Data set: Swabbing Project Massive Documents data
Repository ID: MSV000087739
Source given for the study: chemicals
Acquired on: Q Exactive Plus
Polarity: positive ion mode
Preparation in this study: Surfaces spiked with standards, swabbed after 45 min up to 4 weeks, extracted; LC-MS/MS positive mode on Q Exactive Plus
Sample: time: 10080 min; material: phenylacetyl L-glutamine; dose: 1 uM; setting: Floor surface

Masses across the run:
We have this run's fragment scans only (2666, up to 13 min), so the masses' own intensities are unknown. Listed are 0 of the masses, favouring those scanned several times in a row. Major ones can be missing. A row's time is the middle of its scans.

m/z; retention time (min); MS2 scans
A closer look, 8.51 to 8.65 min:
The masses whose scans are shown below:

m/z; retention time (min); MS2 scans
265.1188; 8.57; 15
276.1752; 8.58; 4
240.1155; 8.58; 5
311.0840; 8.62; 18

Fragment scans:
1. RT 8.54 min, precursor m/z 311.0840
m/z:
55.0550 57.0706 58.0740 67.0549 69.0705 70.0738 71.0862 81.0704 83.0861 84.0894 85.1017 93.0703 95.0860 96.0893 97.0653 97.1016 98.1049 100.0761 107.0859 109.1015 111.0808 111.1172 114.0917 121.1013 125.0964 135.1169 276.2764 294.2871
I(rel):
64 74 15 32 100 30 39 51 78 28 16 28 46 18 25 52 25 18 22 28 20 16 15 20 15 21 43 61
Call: Fragments with one fitting formula: 109.1015 C8H13+, 107.0859 C8H11+, 97.1016 C7H13+, 95.0860 C7H11+, 93.0703 C7H9+, 85.1017 C6H13+, 83.0861 C6H11+, 81.0704 C6H9+, 71.0862 C5H11+, 69.0705 C5H9+, 67.0549 C5H7+, 57.0706 C4H9+, 55.0550 C4H7+.

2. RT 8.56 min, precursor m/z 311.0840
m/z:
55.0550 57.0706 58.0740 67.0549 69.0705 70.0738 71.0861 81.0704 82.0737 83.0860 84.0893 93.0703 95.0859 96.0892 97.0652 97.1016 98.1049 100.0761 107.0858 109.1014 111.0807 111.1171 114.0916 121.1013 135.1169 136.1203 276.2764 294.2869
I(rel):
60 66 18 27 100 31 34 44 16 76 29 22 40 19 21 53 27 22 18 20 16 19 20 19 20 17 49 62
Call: Fragments with one fitting formula: 109.1014 C8H13+, 107.0858 C8H11+, 97.1016 C7H13+, 95.0859 C7H11+, 93.0703 C7H9+, 83.0860 C6H11+, 81.0704 C6H9+, 71.0861 C5H11+, 69.0705 C5H9+, 67.0549 C5H7+, 57.0706 C4H9+, 55.0550 C4H7+.

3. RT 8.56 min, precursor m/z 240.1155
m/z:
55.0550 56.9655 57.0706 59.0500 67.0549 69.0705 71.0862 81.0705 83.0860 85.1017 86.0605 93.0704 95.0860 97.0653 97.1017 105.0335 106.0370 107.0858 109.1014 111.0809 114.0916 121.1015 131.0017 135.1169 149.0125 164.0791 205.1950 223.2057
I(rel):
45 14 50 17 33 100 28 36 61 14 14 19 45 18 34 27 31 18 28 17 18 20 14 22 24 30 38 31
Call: Tentative composition C13H19ClNO+. A better scan would help confirm this. Confidence 0.74.
Fragment ions: 135.1169 C10H15+ (loss of C3H4ClNO) | 114.0916 C6H12NO+ (loss of C7H7Cl) | 111.0809 C7H11O+ (loss of C6H8ClN) | 109.1014 C8H13+ (loss of C5H6ClNO) | 107.0858 C8H11+ (loss of C5H8ClNO) | 105.0335 C7H5O+ (loss of C6H14ClN) | 97.1017 C7H13+ (loss of C6H6ClNO) | 97.0653 C6H9O+ (loss of C7H10ClN) | 95.0860 C7H11+ (loss of C6H8ClNO) | 93.0704 C7H9+ (loss of C6H10ClNO) | 86.0605 C4H8NO+ (loss of C9H11Cl) | 85.1017 C6H13+ (loss of C7H6ClNO) | 83.0860 C6H11+ (loss of C7H8ClNO) | 81.0705 C6H9+ (loss of C7H10ClNO) | 71.0862 C5H11+ (loss of C8H8ClNO) | 69.0705 C5H9+ (loss of C8H10ClNO) | 67.0549 C5H7+ (loss of C8H12ClNO) | 59.0500 C3H7O+ (loss of C10H12ClN) | 57.0706 C4H9+ (loss of C9H10ClNO) | 55.0550 C4H7+ (loss of C9H12ClNO)

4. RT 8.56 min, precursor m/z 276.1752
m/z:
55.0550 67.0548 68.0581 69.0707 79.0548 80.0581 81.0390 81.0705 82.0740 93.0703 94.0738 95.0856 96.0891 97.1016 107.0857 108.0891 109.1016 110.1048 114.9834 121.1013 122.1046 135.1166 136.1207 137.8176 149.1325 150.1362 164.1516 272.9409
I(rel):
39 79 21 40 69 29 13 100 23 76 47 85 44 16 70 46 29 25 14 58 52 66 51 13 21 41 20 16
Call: Composition C20H22N+; not identified further. A better scan would help confirm this. Confidence 0.96.
Fragment ions: 149.1325 C11H17+ (loss of C9H5N) | 135.1166 C10H15+ (loss of C10H7N) | 109.1016 C8H13+ (loss of C12H9N) | 107.0857 C8H11+ (loss of C12H11N) | 97.1016 C7H13+ (loss of C13H9N) | 95.0856 C7H11+ (loss of C13H11N) | 93.0703 C7H9+ (loss of C13H13N) | 81.0705 C6H9+ (loss of C14H13N) | 79.0548 C6H7+ (loss of C14H15N) | 69.0707 C5H9+ | 67.0548 C5H7+ | 55.0550 C4H7+

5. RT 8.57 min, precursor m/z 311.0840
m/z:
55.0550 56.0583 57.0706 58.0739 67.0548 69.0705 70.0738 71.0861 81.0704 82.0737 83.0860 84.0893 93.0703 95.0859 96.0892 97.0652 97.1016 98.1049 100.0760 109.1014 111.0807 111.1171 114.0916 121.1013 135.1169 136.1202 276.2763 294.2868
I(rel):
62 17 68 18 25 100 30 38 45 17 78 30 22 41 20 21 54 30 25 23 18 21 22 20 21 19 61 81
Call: Fragments with one fitting formula: 109.1014 C8H13+, 97.1016 C7H13+, 95.0859 C7H11+, 93.0703 C7H9+, 83.0860 C6H11+, 81.0704 C6H9+, 71.0861 C5H11+, 69.0705 C5H9+, 67.0548 C5H7+, 57.0706 C4H9+, 55.0550 C4H7+.

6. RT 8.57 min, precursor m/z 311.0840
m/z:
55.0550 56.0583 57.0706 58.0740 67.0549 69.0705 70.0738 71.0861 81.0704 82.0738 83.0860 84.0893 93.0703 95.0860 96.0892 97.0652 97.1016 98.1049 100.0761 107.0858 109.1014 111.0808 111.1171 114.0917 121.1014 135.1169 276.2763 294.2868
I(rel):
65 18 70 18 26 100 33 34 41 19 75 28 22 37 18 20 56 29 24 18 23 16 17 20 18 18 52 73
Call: Fragments with one fitting formula: 109.1014 C8H13+, 107.0858 C8H11+, 97.1016 C7H13+, 95.0860 C7H11+, 93.0703 C7H9+, 83.0860 C6H11+, 81.0704 C6H9+, 71.0861 C5H11+, 69.0705 C5H9+, 67.0549 C5H7+, 57.0706 C4H9+, 55.0550 C4H7+.

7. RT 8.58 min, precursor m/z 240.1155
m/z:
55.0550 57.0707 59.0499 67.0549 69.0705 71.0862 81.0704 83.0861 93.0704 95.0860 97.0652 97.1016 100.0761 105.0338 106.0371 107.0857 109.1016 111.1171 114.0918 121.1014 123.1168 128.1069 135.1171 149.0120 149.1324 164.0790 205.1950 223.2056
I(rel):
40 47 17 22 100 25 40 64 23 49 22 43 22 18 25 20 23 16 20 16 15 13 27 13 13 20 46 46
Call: Tentative composition C13H19ClNO+. A better scan would help confirm this. Confidence 0.74.
Fragment ions: 149.1324 C11H17+ (loss of C2H2ClNO) | 135.1171 C10H15+ (loss of C3H4ClNO) | 128.1069 C7H14NO+ (loss of C6H5Cl) | 123.1168 C9H15+ (loss of C4H4ClNO) | 114.0918 C6H12NO+ (loss of C7H7Cl) | 111.1171 C8H15+ (loss of C5H4ClNO) | 109.1016 C8H13+ (loss of C5H6ClNO) | 107.0857 C8H11+ (loss of C5H8ClNO) | 105.0338 C7H5O+ (loss of C6H14ClN) | 100.0761 C5H10NO+ (loss of C8H9Cl) | 97.1016 C7H13+ (loss of C6H6ClNO) | 97.0652 C6H9O+ (loss of C7H10ClN) | 95.0860 C7H11+ (loss of C6H8ClNO) | 93.0704 C7H9+ (loss of C6H10ClNO) | 83.0861 C6H11+ (loss of C7H8ClNO) | 81.0704 C6H9+ (loss of C7H10ClNO) | 71.0862 C5H11+ (loss of C8H8ClNO) | 69.0705 C5H9+ (loss of C8H10ClNO) | 67.0549 C5H7+ (loss of C8H12ClNO) | 59.0499 C3H7O+ (loss of C10H12ClN) | 57.0707 C4H9+ (loss of C9H10ClNO) | 55.0550 C4H7+ (loss of C9H12ClNO)

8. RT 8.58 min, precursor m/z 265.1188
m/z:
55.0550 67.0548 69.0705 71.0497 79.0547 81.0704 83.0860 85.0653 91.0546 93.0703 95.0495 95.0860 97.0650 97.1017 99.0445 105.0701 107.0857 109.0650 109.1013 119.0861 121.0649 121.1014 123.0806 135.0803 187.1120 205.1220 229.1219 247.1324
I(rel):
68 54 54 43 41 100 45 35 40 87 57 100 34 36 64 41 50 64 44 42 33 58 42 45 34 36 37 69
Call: Likely Phenylacetylglutamine, NC(=O)CCC(NC(=O)Cc1ccccc1)C(=O)O (C13H16N2O4, [M+H]+). Confidence 0.75. Class: Carboxylic acids and derivatives. A better scan would help confirm this.
Fragment ions: 135.0803 C9H11O+ (loss of C4H6N2O3) | 121.0649 C8H9O+ (loss of C5H8N2O3) | 119.0861 C9H11+ (loss of C4H6N2O4) | 109.1013 C8H13+ (loss of C5H4N2O4) | 109.0650 C7H9O+ (loss of C6H8N2O3) | 107.0857 C8H11+ (loss of C5H6N2O4) | 105.0701 C8H9+ (loss of C5H8N2O4) | 99.0445 C5H7O2+ (loss of C8H10N2O2) | 97.1017 C7H13+ (loss of C6H4N2O4) | 97.0650 C6H9O+ (loss of C7H8N2O3) | 95.0860 C7H11+ (loss of C6H6N2O4) | 95.0495 C6H7O+ (loss of C7H10N2O3) | 93.0703 C7H9+ (loss of C6H8N2O4) | 91.0546 C7H7+ benzyl/tropylium | 85.0653 C5H9O+ (loss of C8H8N2O3) | 83.0860 C6H11+ (loss of C7H6N2O4) | 81.0704 C6H9+ (loss of C7H8N2O4) | 79.0547 C6H7+ (loss of C7H10N2O4) | 71.0497 C4H7O+ (loss of C9H10N2O3) | 69.0705 C5H9+ (loss of C8H8N2O4) | 67.0548 C5H7+ (loss of C8H10N2O4) | 55.0550 C4H7+
Ranked candidates for C13H16N2O4 [M+H]+: 75% Phenylacetylglutamine, NC(=O)CCC(NC(=O)Cc1ccccc1)C(=O)O | 25% not listed

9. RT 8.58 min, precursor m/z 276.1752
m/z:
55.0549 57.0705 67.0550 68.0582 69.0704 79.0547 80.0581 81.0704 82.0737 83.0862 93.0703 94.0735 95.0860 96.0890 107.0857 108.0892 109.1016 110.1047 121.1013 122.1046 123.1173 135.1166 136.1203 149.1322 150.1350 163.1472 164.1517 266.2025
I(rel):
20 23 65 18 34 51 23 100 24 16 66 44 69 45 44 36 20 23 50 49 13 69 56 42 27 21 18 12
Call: Composition C20H22N+; not identified further. A better scan would help confirm this. Confidence 0.96.
Fragment ions: 149.1322 C11H17+ (loss of C9H5N) | 135.1166 C10H15+ (loss of C10H7N) | 123.1173 C9H15+ (loss of C11H7N) | 109.1016 C8H13+ (loss of C12H9N) | 107.0857 C8H11+ (loss of C12H11N) | 95.0860 C7H11+ (loss of C13H11N) | 93.0703 C7H9+ (loss of C13H13N) | 83.0862 C6H11+ (loss of C14H11N) | 81.0704 C6H9+ (loss of C14H13N) | 79.0547 C6H7+ (loss of C14H15N) | 69.0704 C5H9+ | 67.0550 C5H7+ | 57.0705 C4H9+ | 55.0549 C4H7+

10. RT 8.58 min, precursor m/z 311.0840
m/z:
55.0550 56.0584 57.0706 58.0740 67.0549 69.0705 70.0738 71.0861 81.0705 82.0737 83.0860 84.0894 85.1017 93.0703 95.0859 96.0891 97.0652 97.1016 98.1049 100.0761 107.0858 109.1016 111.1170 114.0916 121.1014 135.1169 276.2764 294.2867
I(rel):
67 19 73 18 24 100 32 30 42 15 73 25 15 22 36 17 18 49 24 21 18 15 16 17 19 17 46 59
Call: Fragments with one fitting formula: 109.1016 C8H13+, 107.0858 C8H11+, 97.1016 C7H13+, 95.0859 C7H11+, 93.0703 C7H9+, 85.1017 C6H13+, 83.0860 C6H11+, 81.0705 C6H9+, 71.0861 C5H11+, 69.0705 C5H9+, 67.0549 C5H7+, 57.0706 C4H9+, 55.0550 C4H7+.

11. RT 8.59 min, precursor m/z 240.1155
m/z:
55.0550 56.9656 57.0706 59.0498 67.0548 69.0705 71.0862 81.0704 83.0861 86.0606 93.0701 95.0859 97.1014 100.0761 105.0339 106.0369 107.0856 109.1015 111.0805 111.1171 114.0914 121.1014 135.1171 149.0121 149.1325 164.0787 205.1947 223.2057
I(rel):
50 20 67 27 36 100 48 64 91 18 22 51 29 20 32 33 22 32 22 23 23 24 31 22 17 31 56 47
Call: Tentative composition C13H19ClNO+. Confidence 0.53.
Fragment ions: 149.1325 C11H17+ (loss of C2H2ClNO) | 135.1171 C10H15+ (loss of C3H4ClNO) | 114.0914 C6H12NO+ (loss of C7H7Cl) | 111.1171 C8H15+ (loss of C5H4ClNO) | 111.0805 C7H11O+ (loss of C6H8ClN) | 109.1015 C8H13+ (loss of C5H6ClNO) | 107.0856 C8H11+ (loss of C5H8ClNO) | 105.0339 C7H5O+ (loss of C6H14ClN) | 100.0761 C5H10NO+ (loss of C8H9Cl) | 97.1014 C7H13+ (loss of C6H6ClNO) | 95.0859 C7H11+ (loss of C6H8ClNO) | 93.0701 C7H9+ (loss of C6H10ClNO) | 86.0606 C4H8NO+ (loss of C9H11Cl) | 83.0861 C6H11+ (loss of C7H8ClNO) | 81.0704 C6H9+ (loss of C7H10ClNO) | 71.0862 C5H11+ (loss of C8H8ClNO) | 69.0705 C5H9+ (loss of C8H10ClNO) | 67.0548 C5H7+ (loss of C8H12ClNO) | 59.0498 C3H7O+ (loss of C10H12ClN) | 57.0706 C4H9+ (loss of C9H10ClNO) | 55.0550 C4H7+ (loss of C9H12ClNO)

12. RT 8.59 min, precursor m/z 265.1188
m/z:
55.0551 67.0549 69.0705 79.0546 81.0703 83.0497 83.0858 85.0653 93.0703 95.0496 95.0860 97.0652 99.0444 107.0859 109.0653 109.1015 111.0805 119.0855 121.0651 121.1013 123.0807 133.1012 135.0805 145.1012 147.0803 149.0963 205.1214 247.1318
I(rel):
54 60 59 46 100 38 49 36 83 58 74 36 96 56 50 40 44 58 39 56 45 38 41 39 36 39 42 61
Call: Likely Phenylacetylglutamine, NC(=O)CCC(NC(=O)Cc1ccccc1)C(=O)O (C13H16N2O4, [M+H]+). Confidence 0.75. Class: Carboxylic acids and derivatives. A better scan would help confirm this.
Fragment ions: 149.0963 C10H13O+ (loss of C3H4N2O3) | 147.0803 C10H11O+ (loss of C3H6N2O3) | 145.1012 C11H13+ (loss of C2H4N2O4) | 135.0805 C9H11O+ (loss of C4H6N2O3) | 133.1012 C10H13+ (loss of C3H4N2O4) | 121.0651 C8H9O+ (loss of C5H8N2O3) | 119.0855 C9H11+ (loss of C4H6N2O4) | 111.0805 C7H11O+ (loss of C6H6N2O3) | 109.1015 C8H13+ (loss of C5H4N2O4) | 109.0653 C7H9O+ (loss of C6H8N2O3) | 107.0859 C8H11+ (loss of C5H6N2O4) | 99.0444 C5H7O2+ (loss of C8H10N2O2) | 97.0652 C6H9O+ (loss of C7H8N2O3) | 95.0860 C7H11+ (loss of C6H6N2O4) | 95.0496 C6H7O+ (loss of C7H10N2O3) | 93.0703 C7H9+ (loss of C6H8N2O4) | 85.0653 C5H9O+ (loss of C8H8N2O3) | 83.0858 C6H11+ (loss of C7H6N2O4) | 83.0497 C5H7O+ (loss of C8H10N2O3) | 81.0703 C6H9+ (loss of C7H8N2O4) | 79.0546 C6H7+ (loss of C7H10N2O4) | 69.0705 C5H9+ (loss of C8H8N2O4) | 67.0549 C5H7+ (loss of C8H10N2O4) | 55.0551 C4H7+
Ranked candidates for C13H16N2O4 [M+H]+: 75% Phenylacetylglutamine, NC(=O)CCC(NC(=O)Cc1ccccc1)C(=O)O | 25% not listed

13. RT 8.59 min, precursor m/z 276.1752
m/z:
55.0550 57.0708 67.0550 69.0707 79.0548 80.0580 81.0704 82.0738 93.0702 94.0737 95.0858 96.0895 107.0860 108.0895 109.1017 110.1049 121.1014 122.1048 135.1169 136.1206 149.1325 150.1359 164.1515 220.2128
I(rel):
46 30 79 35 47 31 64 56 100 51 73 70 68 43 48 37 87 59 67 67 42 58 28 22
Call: Composition C20H22N+; not identified further. A better scan would help confirm this. Confidence 0.95.
Fragment ions: 149.1325 C11H17+ (loss of C9H5N) | 135.1169 C10H15+ (loss of C10H7N) | 109.1017 C8H13+ (loss of C12H9N) | 107.0860 C8H11+ (loss of C12H11N) | 95.0858 C7H11+ (loss of C13H11N) | 93.0702 C7H9+ (loss of C13H13N) | 81.0704 C6H9+ (loss of C14H13N) | 79.0548 C6H7+ (loss of C14H15N) | 69.0707 C5H9+ | 67.0550 C5H7+ | 57.0708 C4H9+ | 55.0550 C4H7+

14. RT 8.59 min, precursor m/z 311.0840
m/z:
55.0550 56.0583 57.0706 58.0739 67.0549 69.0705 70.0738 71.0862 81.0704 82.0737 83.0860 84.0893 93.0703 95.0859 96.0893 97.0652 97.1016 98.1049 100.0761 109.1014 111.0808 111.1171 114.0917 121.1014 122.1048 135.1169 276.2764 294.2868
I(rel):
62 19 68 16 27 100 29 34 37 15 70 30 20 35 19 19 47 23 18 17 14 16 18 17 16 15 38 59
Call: Fragments with one fitting formula: 109.1014 C8H13+, 97.1016 C7H13+, 95.0859 C7H11+, 93.0703 C7H9+, 83.0860 C6H11+, 81.0704 C6H9+, 71.0862 C5H11+, 69.0705 C5H9+, 67.0549 C5H7+, 57.0706 C4H9+, 55.0550 C4H7+.

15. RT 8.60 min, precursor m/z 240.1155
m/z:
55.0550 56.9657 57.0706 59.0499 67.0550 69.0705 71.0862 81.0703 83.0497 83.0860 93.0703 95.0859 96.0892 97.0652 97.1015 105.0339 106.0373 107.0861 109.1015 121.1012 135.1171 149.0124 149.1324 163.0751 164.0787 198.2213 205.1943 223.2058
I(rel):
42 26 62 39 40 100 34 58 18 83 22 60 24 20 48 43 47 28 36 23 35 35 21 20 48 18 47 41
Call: Tentative composition C13H19ClNO+. A better scan would help confirm this. Confidence 0.74.
Fragment ions: 149.1324 C11H17+ (loss of C2H2ClNO) | 135.1171 C10H15+ (loss of C3H4ClNO) | 109.1015 C8H13+ (loss of C5H6ClNO) | 107.0861 C8H11+ (loss of C5H8ClNO) | 105.0339 C7H5O+ (loss of C6H14ClN) | 97.1015 C7H13+ (loss of C6H6ClNO) | 97.0652 C6H9O+ (loss of C7H10ClN) | 95.0859 C7H11+ (loss of C6H8ClNO) | 93.0703 C7H9+ (loss of C6H10ClNO) | 83.0860 C6H11+ (loss of C7H8ClNO) | 83.0497 C5H7O+ (loss of C8H12ClN) | 81.0703 C6H9+ (loss of C7H10ClNO) | 71.0862 C5H11+ (loss of C8H8ClNO) | 69.0705 C5H9+ (loss of C8H10ClNO) | 67.0550 C5H7+ (loss of C8H12ClNO) | 59.0499 C3H7O+ (loss of C10H12ClN) | 57.0706 C4H9+ (loss of C9H10ClNO) | 55.0550 C4H7+ (loss of C9H12ClNO)

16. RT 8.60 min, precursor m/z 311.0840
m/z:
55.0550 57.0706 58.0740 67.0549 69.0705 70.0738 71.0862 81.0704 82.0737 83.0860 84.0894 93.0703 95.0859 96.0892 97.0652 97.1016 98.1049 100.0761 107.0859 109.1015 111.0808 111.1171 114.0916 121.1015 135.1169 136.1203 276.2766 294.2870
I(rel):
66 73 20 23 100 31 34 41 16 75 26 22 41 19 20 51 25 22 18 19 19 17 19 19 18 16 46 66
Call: Fragments with one fitting formula: 109.1015 C8H13+, 107.0859 C8H11+, 97.1016 C7H13+, 95.0859 C7H11+, 93.0703 C7H9+, 83.0860 C6H11+, 81.0704 C6H9+, 71.0862 C5H11+, 69.0705 C5H9+, 67.0549 C5H7+, 57.0706 C4H9+, 55.0550 C4H7+.

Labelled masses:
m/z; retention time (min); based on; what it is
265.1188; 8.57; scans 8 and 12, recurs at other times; likely Phenylacetylglutamine, C13H16N2O4 [M+H]+ (perhaps background, or a peak's tail)
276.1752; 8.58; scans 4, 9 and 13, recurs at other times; probably C20H22N+ (perhaps background, or a peak's tail)
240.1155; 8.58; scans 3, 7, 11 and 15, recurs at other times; tentatively C13H19ClNO+ (perhaps background, or a peak's tail)
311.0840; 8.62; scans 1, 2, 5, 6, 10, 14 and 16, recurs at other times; unassigned (perhaps background, or a peak's tail)